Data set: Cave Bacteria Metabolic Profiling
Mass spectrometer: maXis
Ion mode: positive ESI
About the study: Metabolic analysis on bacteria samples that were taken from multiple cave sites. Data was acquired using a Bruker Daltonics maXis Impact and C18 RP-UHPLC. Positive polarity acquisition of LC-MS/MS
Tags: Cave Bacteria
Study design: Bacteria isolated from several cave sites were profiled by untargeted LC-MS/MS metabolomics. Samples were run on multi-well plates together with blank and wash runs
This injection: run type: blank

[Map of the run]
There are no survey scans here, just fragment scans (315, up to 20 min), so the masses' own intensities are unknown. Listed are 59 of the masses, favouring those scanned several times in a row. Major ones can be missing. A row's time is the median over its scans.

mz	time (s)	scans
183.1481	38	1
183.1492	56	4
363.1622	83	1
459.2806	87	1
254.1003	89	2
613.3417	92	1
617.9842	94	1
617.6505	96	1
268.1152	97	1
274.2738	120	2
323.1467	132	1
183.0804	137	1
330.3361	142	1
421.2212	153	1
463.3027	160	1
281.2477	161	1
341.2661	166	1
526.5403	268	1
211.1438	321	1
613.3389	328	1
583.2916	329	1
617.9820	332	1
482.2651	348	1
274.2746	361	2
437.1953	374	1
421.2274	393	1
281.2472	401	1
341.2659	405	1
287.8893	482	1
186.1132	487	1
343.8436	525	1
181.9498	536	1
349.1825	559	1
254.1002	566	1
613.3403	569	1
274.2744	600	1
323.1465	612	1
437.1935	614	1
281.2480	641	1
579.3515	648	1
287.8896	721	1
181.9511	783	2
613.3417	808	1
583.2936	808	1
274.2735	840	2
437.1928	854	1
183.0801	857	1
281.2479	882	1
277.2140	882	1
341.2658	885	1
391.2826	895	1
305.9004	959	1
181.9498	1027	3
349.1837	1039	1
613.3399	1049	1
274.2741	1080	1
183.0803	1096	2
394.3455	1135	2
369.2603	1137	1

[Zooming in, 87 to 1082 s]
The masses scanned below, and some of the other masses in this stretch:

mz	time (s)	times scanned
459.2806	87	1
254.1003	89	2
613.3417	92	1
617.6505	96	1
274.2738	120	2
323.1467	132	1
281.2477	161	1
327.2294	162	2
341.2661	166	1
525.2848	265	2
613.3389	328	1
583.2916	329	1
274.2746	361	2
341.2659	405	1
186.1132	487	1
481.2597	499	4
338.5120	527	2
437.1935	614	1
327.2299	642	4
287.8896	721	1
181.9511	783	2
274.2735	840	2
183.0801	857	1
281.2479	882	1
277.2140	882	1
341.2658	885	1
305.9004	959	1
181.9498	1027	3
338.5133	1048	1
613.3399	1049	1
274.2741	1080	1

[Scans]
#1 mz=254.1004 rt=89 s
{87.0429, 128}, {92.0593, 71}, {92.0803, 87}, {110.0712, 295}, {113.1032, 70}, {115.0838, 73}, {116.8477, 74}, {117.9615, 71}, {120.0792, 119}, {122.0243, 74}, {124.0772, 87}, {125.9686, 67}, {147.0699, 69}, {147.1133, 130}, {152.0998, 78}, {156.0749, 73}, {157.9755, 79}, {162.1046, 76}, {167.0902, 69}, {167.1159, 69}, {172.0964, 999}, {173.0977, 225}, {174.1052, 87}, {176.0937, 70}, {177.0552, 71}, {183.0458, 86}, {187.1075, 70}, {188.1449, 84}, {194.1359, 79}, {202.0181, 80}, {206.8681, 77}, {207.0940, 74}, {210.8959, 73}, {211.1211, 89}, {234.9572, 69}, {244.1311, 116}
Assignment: By mass alone: 87.0429 C4H7O2+. Ranked ion formulas (unconfirmed): C12H16NO5+ 0.22. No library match.

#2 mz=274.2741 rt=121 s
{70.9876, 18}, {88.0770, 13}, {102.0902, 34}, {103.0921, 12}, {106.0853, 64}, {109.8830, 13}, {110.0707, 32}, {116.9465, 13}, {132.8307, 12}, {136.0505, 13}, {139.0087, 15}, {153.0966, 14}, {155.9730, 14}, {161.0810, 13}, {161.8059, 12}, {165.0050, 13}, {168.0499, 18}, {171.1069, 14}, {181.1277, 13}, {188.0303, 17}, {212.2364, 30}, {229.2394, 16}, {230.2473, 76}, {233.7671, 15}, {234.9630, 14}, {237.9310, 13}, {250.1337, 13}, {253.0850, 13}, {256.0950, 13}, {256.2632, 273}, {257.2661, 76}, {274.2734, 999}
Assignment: Ion C16H36NO2+, likely [M+H]+ of C16H35NO2; structure open. Estimated probability 0.78.
Structure candidates, most likely first:
- 15% Palmitic acid, CCCCCCCCCCCCCCCC(=O)O as [M+NH4]+
- 7% Lauryldiethanolamine, CCCCCCCCCCCCN(CCO)CCO as [M+H]+
- 78% none of these
Peak assignments:
- 88.0770 = C4H10NO+
- 102.0902 = C5H12NO+
- 106.0853 = C4H12NO2+
- 212.2364 = C14H30N+
- 230.2473 = C14H32NO+
- 256.2632 = C16H34NO+
- 274.2734 = C16H36NO2+ (precursor)

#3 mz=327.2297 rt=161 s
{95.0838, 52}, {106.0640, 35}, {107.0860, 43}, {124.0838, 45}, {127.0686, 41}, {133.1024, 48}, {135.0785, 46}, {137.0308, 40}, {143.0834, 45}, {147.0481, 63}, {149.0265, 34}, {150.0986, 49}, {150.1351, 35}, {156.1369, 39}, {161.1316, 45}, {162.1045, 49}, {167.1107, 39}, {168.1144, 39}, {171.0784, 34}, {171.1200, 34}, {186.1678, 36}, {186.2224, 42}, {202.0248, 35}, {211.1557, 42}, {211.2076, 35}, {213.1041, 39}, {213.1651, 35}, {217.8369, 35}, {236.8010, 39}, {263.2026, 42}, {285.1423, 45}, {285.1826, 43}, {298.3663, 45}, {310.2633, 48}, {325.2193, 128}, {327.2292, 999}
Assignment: Composition C20H32NaO2+; not identified further. Another ion of the same compound would help confirm this.

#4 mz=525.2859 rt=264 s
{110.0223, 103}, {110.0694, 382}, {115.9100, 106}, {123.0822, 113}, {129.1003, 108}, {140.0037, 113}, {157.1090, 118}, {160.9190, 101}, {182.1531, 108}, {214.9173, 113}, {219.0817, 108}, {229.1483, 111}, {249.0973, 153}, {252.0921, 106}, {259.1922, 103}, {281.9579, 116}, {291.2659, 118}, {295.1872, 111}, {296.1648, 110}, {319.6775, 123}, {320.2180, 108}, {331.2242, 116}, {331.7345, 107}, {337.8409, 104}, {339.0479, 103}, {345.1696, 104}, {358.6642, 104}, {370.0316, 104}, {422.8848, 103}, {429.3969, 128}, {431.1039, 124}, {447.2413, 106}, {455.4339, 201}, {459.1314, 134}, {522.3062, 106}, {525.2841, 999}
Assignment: Mass differences fit C6H6 to 447.2413. By mass alone: 123.0822 C8H11O+. No formula scored well. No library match.

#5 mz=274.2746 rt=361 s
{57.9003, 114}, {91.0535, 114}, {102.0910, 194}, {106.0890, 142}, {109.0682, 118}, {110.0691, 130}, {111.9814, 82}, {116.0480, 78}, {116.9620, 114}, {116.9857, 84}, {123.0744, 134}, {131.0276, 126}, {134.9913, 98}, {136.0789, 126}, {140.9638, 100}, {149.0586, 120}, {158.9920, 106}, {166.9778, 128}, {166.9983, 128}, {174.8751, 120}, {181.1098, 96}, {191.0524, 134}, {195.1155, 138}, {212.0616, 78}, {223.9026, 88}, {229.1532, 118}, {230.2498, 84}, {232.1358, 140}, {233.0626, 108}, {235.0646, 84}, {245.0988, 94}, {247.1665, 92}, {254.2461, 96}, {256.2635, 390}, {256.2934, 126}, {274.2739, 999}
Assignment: Tentative composition C16H36NO2+. Much of the strong signal is not assigned to this ion.

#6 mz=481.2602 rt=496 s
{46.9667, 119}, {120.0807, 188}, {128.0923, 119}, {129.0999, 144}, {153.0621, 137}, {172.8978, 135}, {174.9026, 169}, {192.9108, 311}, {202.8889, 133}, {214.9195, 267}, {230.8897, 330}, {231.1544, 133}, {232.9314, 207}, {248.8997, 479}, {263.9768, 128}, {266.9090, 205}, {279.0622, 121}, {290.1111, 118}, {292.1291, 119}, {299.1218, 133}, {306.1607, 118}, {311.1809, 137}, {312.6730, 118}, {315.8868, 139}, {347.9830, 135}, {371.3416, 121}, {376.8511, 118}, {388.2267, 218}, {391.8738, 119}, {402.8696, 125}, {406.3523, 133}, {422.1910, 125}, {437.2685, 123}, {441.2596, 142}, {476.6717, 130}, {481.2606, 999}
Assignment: Mass differences fit CO2 to 437.2685, C3H9N to 422.1910. No formula scored well. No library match.

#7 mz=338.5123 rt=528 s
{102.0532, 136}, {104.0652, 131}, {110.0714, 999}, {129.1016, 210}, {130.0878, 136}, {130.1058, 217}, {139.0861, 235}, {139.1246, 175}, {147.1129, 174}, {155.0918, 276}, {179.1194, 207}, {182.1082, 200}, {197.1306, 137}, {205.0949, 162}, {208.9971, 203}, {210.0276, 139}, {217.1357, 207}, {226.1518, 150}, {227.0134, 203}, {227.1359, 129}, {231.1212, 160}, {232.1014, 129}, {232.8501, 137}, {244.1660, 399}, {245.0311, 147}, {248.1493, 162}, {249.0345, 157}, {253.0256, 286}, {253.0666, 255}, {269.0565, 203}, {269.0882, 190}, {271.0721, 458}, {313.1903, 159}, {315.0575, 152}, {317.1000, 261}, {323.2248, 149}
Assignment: By mass alone: 102.0532 C4H8NO2+. No formula scored well. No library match.

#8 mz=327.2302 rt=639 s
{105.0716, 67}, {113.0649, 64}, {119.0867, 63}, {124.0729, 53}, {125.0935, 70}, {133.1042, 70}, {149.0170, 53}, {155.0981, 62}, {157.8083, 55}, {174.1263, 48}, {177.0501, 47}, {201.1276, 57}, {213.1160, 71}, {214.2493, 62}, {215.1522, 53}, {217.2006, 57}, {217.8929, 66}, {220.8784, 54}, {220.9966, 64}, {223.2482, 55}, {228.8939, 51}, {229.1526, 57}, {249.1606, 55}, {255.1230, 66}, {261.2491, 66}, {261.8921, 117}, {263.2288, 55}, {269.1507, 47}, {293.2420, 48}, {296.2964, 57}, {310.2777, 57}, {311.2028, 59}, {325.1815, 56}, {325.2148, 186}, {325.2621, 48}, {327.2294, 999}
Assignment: Composition C20H32NaO2+; not identified further. Another ion of the same compound would help confirm this.

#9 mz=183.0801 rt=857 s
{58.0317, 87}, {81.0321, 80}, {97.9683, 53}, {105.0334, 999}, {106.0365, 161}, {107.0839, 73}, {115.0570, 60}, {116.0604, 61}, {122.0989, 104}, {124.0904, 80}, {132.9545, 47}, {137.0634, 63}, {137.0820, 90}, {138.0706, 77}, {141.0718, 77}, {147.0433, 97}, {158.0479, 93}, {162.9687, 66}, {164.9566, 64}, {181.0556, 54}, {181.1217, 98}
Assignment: Ion C13H11O+, likely [M+H]+ of C13H10O; structure open. Estimated probability 0.79.
Structure candidates for C13H10O [M+H]+, most likely first:
- 43% Benzophenone, O=C(c1ccccc1)c1ccccc1
- 6% Atractylodin, CC=CC#CC#CC=Cc1ccco1
- 51% none of these
Peak assignments:
- 81.0321 = C5H5O+
- 105.0334 = C7H5O+
- 141.0718 = C11H9+

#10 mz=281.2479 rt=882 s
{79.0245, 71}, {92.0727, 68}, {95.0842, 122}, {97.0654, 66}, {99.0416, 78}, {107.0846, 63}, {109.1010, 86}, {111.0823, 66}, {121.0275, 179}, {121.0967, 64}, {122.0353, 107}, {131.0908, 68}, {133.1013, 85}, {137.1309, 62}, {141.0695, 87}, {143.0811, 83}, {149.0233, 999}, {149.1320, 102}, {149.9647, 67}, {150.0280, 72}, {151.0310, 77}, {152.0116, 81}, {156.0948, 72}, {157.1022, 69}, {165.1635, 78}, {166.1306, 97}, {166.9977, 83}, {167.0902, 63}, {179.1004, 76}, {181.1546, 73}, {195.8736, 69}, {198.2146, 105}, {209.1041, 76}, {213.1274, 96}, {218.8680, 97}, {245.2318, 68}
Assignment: Tentative composition C18H33O2+. Much of the strong signal is not assigned to this ion.

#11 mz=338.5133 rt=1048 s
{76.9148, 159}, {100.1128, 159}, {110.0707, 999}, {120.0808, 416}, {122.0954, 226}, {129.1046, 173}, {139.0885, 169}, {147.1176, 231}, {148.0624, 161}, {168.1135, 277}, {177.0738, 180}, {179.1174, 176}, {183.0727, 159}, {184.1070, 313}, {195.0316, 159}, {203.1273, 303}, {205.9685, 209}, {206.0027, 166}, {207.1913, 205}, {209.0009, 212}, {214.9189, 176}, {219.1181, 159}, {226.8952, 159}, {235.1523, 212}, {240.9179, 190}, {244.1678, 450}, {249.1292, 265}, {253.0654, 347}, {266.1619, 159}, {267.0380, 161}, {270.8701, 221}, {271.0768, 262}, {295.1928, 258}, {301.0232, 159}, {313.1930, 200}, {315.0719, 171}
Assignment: By mass alone: 100.1128 C6H14N+. No formula scored well. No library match.

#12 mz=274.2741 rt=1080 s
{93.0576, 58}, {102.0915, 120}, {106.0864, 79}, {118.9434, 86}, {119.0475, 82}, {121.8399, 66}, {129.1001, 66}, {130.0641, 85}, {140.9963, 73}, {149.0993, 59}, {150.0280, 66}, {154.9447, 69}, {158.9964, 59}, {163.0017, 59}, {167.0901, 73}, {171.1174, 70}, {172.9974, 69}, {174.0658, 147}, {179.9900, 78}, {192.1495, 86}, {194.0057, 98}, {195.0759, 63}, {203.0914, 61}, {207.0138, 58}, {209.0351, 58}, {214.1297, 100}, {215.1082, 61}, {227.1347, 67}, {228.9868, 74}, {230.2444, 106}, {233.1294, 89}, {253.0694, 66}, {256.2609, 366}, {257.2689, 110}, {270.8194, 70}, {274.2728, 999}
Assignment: Tentative composition C16H36NO2+.

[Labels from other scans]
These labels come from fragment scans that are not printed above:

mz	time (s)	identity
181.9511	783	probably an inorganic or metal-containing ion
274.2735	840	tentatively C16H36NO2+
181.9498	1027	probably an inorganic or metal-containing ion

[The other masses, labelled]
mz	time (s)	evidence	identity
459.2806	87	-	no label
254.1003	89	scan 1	no label
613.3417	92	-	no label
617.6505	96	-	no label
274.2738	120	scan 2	probably C16H35NO2 [M+H]+
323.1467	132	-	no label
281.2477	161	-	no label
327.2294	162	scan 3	probably C20H32NaO2+
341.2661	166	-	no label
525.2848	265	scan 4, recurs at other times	no label (perhaps background, or a peak's tail)
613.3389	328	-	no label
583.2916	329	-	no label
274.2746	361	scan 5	tentatively C16H36NO2+ (the spectrum may be mixed)
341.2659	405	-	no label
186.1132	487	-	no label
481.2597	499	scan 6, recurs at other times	no label (perhaps background, or a peak's tail)
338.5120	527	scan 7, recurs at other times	no label (perhaps background, or a peak's tail)
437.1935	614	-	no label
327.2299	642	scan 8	probably C20H32NaO2+
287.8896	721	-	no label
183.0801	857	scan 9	probably C13H10O [M+H]+
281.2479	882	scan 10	tentatively C18H33O2+ (the spectrum may be mixed)
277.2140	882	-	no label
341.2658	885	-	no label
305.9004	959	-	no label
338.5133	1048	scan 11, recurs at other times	no label (perhaps background, or a peak's tail)
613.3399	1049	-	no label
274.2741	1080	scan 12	tentatively C16H36NO2+